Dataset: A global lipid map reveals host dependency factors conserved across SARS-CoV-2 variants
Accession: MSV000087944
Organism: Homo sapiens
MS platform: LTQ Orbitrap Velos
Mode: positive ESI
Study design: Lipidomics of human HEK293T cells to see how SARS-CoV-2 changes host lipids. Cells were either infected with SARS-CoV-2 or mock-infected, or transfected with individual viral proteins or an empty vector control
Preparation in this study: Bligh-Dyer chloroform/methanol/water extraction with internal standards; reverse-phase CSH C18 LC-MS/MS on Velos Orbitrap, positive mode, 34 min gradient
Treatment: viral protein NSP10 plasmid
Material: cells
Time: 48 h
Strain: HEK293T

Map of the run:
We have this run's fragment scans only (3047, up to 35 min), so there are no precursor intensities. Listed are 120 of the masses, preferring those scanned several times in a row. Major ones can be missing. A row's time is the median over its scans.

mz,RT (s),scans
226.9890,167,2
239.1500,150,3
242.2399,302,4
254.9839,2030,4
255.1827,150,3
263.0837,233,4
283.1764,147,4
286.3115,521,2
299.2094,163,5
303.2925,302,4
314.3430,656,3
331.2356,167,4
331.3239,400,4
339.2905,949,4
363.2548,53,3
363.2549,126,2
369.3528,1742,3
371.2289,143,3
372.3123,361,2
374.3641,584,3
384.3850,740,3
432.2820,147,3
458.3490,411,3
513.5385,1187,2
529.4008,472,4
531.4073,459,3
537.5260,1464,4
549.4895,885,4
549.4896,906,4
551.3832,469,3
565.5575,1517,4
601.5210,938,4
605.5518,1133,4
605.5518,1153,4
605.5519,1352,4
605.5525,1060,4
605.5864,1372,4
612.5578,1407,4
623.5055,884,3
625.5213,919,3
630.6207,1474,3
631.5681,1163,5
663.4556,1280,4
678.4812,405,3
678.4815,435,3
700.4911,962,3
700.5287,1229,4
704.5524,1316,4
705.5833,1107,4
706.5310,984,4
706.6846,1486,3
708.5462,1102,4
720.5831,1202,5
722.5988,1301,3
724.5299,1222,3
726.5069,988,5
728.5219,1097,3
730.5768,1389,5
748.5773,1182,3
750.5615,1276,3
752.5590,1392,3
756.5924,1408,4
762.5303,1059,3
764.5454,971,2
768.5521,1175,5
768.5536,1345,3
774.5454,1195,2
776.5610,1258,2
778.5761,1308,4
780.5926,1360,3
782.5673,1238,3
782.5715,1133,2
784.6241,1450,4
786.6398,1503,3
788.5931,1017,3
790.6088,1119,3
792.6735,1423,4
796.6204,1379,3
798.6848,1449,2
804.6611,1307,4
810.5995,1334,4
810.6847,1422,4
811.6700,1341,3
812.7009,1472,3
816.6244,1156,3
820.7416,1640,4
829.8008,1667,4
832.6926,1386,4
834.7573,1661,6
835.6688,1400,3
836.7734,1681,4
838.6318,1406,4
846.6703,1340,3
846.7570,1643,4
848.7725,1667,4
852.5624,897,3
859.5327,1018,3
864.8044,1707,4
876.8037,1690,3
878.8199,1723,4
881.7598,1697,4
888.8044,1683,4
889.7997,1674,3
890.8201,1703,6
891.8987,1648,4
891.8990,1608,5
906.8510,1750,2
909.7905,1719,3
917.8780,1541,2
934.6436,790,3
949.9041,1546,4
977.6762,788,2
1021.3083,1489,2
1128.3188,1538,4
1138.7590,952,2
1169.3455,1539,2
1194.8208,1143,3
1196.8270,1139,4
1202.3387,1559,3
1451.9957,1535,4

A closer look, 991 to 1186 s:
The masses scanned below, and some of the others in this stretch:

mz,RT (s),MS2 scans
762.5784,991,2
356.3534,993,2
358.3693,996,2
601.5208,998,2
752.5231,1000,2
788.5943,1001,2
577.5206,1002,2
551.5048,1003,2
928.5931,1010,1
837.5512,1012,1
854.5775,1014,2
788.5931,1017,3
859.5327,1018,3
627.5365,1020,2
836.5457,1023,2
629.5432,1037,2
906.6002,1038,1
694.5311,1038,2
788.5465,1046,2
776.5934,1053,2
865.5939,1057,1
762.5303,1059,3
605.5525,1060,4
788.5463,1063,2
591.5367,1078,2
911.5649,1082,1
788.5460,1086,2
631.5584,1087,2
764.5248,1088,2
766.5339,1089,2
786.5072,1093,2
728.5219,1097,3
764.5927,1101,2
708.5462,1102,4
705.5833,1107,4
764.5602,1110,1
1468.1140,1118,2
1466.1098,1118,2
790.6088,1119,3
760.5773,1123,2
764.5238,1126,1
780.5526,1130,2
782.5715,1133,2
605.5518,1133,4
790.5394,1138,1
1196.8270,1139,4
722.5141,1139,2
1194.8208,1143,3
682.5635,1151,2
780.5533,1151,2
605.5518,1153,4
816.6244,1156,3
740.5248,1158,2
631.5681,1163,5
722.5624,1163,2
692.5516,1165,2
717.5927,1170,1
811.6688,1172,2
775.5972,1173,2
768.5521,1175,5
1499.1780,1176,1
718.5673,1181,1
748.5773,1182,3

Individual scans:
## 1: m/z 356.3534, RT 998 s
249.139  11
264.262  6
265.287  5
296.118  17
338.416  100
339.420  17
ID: The ion is C22H46NO2+. Some main peaks are unassigned, so the spectrum may be mixed.

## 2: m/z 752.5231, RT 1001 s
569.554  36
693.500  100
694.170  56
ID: The ion is C40H76NNaO8P+. A better scan would help confirm this. Some main peaks are unassigned, so the spectrum may be mixed.

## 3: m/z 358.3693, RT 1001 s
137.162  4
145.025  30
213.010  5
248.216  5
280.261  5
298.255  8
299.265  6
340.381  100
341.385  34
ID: The ion is C22H48NO2+. A better scan would help confirm this.

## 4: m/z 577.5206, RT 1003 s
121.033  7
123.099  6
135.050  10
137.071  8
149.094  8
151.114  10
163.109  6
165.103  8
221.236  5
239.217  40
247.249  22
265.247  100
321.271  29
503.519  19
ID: The ion is C37H69O4+. A better scan would help confirm this. Some main peaks are unassigned, so the spectrum may be mixed.

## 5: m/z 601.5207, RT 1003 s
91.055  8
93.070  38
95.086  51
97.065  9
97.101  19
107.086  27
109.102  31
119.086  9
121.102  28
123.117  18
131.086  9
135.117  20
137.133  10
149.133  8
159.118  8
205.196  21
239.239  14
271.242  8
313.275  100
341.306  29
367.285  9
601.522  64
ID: Tentative composition C39H69O4+.
Peak assignments:
91.055 C7H7+
93.070 C7H9+
95.086 C7H11+
97.065 C6H9O+
97.101 C7H13+
107.086 C8H11+
109.102 C8H13+
119.086 C9H11+
121.102 C9H13+
123.117 C9H15+
131.086 C10H11+
135.117 C10H15+
137.133 C10H17+
149.133 C11H17+
159.118 C12H15+
205.196 C15H25+
239.239 C16H31O+
271.242 C20H31+
313.275 C19H37O3+
341.306 C21H41O3+
367.285 C22H39O4+
601.522 C39H69O4+ (precursor)

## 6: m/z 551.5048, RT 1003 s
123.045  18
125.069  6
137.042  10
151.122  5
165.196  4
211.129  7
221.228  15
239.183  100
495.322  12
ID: Tentative composition C35H67O4+.

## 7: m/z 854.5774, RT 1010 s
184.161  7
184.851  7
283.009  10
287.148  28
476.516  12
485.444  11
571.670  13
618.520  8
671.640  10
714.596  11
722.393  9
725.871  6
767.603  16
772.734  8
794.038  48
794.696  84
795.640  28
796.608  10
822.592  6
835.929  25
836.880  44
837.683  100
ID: Tentative composition C43H85NO13P+. A better scan would help confirm this. Some main peaks are unassigned, so the spectrum may be mixed.

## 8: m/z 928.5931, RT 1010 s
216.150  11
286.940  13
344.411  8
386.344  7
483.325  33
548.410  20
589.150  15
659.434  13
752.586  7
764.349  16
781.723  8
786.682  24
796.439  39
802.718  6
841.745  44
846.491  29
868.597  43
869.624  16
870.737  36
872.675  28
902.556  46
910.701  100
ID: Tentative composition C49H87NO13P+. Some main peaks are unassigned, so the spectrum may be mixed.

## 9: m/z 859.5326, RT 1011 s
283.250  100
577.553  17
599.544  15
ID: Tentative composition C43H81NaO13P+. A better scan would help confirm this.

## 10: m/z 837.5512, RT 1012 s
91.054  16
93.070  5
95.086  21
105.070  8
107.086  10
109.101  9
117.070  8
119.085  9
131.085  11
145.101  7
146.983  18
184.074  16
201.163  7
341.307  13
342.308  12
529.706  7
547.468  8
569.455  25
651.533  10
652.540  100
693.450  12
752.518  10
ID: The ion is C46H79NO10P+. The selected precursor is its M+1 isotope peak.

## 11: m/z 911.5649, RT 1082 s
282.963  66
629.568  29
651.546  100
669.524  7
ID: Ion C47H85NaO13P+, likely [M+Na]+ of C47H85O13P; structure open. A better scan would help confirm this.
Peak assignments:
282.963 C8H5NaO8P+
651.546 C38H77NaO4P+

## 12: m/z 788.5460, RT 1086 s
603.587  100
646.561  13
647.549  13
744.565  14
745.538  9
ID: Tentative composition C42H79NO10P+.
Peak assignments:
646.561 C37H76NO7+
745.538 C41H78O9P+ (HNCO lost)

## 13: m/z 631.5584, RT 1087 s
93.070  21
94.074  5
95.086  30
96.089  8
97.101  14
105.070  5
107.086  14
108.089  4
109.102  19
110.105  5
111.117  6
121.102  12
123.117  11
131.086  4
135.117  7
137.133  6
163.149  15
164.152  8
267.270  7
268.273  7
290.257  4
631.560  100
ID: By mass alone: 163.149 C12H19+, 137.133 C10H17+, 135.117 C10H15+, 131.086 C10H11+, 123.117 C9H15+, 121.102 C9H13+, 111.117 C8H15+, 109.102 C8H13+, 107.086 C8H11+, 105.070 C8H9+, 97.101 C7H13+, 95.086 C7H11+, 93.070 C7H9+. Ranked ion formulas (unconfirmed): C43H71N2O+ 0.11. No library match.

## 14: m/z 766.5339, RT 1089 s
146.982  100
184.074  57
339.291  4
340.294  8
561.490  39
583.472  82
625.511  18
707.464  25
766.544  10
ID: The ion is C41H78NNaO8P+. Class: Glycerophospholipids.
Peak assignments:
146.982 C2H5NaO4P+
339.291 C21H39O3+
561.490 C36H65O4+
707.464 C38H69NaO8P+ (C3H9N lost)
766.544 C41H78NNaO8P+ (precursor)

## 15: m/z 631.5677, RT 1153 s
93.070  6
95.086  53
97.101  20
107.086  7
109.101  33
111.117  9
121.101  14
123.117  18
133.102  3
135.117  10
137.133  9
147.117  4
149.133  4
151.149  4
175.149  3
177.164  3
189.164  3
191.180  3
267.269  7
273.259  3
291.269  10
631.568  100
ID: The ion is C41H75O4+. Class: Glycerolipids.
Peak assignments:
93.070 C7H9+
95.086 C7H11+
97.101 C7H13+
107.086 C8H11+
109.101 C8H13+
111.117 C8H15+
121.101 C9H13+
123.117 C9H15+
133.102 C10H13+
135.117 C10H15+
137.133 C10H17+
147.117 C11H15+
149.133 C11H17+
151.149 C11H19+
175.149 C13H19+
177.164 C13H21+
189.164 C14H21+
191.180 C14H23+
267.269 C18H35O+
273.259 C20H33+
291.269 C20H35O+
631.568 C41H75O4+ (precursor)

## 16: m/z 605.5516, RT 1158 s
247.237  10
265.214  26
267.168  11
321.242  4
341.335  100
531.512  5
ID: Tentative composition C39H73O4+. A better scan would help confirm this. Some main peaks are unassigned, so the spectrum may be mixed.

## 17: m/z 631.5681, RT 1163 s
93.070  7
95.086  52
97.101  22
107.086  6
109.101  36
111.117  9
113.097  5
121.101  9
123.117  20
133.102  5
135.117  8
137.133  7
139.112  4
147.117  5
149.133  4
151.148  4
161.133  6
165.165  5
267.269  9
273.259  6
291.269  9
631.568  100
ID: Ion C41H75O4+, likely [M+H-H2O]+ of C41H76O5; structure open. Class: Glycerolipids.
Peak assignments:
93.070 C7H9+
95.086 C7H11+
97.101 C7H13+
107.086 C8H11+
109.101 C8H13+
111.117 C8H15+
113.097 C7H13O+
121.101 C9H13+
123.117 C9H15+
133.102 C10H13+
135.117 C10H15+
137.133 C10H17+
139.112 C9H15O+
147.117 C11H15+
149.133 C11H17+
151.148 C11H19+
161.133 C12H17+
165.165 C12H21+
267.269 C18H35O+
273.259 C20H33+
291.269 C20H35O+
631.568 C41H75O4+ (precursor)

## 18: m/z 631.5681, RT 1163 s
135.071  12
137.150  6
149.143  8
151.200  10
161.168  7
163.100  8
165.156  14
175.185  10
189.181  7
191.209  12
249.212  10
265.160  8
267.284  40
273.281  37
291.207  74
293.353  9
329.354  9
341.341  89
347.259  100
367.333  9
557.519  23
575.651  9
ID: Tentative composition C41H75O4+.

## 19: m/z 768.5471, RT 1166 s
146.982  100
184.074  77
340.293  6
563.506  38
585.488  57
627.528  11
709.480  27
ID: The ion is C43H77NO8P+. The selected precursor is its M+2 isotope peak.

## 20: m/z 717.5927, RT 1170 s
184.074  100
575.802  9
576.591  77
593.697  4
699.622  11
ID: [M+H]+ of SM 35:1;O2, C40H81N2O6P (rule-based lipid annotation).
Peak assignments:
184.074 C5H15NO4P+

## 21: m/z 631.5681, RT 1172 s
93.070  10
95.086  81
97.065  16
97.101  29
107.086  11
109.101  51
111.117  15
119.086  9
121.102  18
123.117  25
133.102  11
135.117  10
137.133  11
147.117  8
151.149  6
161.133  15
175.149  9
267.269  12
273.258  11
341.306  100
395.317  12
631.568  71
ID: Ion C41H75O4+, likely [M+H-H2O]+ of C41H76O5; structure open.
Peak assignments:
93.070 C7H9+
95.086 C7H11+
97.065 C6H9O+
97.101 C7H13+
107.086 C8H11+
109.101 C8H13+
111.117 C8H15+
119.086 C9H11+
121.102 C9H13+
123.117 C9H15+
133.102 C10H13+
135.117 C10H15+
137.133 C10H17+
147.117 C11H15+
151.149 C11H19+
161.133 C12H17+
175.149 C13H19+
267.269 C18H35O+
273.258 C20H33+
341.306 C21H41O3+
395.317 C24H43O4+
631.568 C41H75O4+ (precursor)

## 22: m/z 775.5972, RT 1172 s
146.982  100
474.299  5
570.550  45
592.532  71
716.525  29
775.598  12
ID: Tentative composition C42H84N2O8P+. A better scan would help confirm this.
Peak assignments:
474.299 C24H45NO6P+
592.532 C37H70NO4+
716.525 C39H75NO8P+ (C3H9N lost)
775.598 C42H84N2O8P+ (precursor)

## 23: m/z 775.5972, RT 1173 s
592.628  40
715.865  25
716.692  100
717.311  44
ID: Tentative composition C42H84N2O8P+. A better scan would help confirm this. Some main peaks are unassigned, so the spectrum may be mixed.

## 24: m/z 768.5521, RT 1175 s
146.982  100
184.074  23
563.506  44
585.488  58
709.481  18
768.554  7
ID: Ion C41H80NNaO8P+, likely [M+Na]+ of C41H80NO8P; structure open. Class: Glycerophospholipids.
Peak assignments:
146.982 C2H5NaO4P+
563.506 C36H67O4+
709.481 C38H71NaO8P+ (C3H9N lost)
768.554 C41H80NNaO8P+ (precursor)

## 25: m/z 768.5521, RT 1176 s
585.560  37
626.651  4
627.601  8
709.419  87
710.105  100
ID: Tentative composition C41H80NNaO8P+. A better scan would help confirm this. Some main peaks are unassigned, so the spectrum may be mixed.

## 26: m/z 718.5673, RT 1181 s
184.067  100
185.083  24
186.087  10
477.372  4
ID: Tentative composition C40H79NO7P+. The selected precursor is its M+2 isotope peak.

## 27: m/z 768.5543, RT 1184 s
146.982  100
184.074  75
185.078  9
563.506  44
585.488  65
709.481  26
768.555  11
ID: Ion C41H80NNaO8P+, likely [M+Na]+ of C41H80NO8P; structure open. Class: Glycerophospholipids.
Peak assignments:
146.982 C2H5NaO4P+
563.506 C36H67O4+
709.481 C38H71NaO8P+ (C3H9N lost)
768.555 C41H80NNaO8P+ (precursor)

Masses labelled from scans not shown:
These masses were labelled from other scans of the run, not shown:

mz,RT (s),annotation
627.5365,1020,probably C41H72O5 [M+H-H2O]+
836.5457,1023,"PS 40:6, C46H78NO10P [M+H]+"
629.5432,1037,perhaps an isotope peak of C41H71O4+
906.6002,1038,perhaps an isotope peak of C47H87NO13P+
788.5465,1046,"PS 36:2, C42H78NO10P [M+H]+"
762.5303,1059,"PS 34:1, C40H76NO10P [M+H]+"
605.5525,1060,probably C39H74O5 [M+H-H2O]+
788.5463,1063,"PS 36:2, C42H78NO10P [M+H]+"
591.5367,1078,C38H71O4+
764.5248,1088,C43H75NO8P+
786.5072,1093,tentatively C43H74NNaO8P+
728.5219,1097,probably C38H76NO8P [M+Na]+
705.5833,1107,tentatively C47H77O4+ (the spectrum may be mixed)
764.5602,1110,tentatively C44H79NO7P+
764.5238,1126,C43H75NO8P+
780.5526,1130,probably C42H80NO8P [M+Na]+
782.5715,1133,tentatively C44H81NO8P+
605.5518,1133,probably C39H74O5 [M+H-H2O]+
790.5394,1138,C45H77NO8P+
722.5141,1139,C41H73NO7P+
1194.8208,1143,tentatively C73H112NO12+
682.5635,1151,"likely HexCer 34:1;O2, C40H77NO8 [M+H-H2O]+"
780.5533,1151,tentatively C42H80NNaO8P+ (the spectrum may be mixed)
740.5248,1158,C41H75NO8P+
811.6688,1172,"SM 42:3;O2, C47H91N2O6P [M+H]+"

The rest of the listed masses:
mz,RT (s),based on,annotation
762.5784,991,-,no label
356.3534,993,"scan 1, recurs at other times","probably C22H46NO2+ (the spectrum may be mixed) (perhaps background, or a peak's tail)"
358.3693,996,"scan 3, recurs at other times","probably C22H48NO2+ (perhaps background, or a peak's tail)"
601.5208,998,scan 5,tentatively C39H69O4+
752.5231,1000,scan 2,probably C40H76NNaO8P+ (the spectrum may be mixed)
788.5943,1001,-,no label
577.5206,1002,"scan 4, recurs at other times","probably C37H69O4+ (the spectrum may be mixed) (perhaps background, or a peak's tail)"
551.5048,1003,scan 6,tentatively C35H67O4+
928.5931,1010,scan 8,tentatively C49H87NO13P+ (the spectrum may be mixed)
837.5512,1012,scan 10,perhaps an isotope peak of C46H79NO10P+
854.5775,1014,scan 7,tentatively C43H85NO13P+ (the spectrum may be mixed)
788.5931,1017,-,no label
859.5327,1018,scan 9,tentatively C43H81NaO13P+
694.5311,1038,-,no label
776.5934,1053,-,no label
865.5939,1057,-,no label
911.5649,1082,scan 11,probably C47H85O13P [M+Na]+
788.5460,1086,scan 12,tentatively C42H79NO10P+
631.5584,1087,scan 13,no label
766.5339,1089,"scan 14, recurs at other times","C41H78NNaO8P+ (perhaps background, or a peak's tail)"
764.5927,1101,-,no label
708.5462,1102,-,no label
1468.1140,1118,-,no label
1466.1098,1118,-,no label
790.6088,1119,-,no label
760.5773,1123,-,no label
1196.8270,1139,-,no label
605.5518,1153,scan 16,tentatively C39H73O4+ (the spectrum may be mixed)
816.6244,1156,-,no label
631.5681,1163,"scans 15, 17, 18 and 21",probably C41H76O5 [M+H-H2O]+
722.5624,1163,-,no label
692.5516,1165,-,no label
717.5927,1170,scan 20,"SM 35:1;O2, C40H81N2O6P [M+H]+"
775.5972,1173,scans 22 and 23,tentatively C42H84N2O8P+
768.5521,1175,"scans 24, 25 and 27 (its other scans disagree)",probably C41H80NO8P [M+Na]+
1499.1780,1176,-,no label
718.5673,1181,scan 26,perhaps an isotope peak of C40H79NO7P+
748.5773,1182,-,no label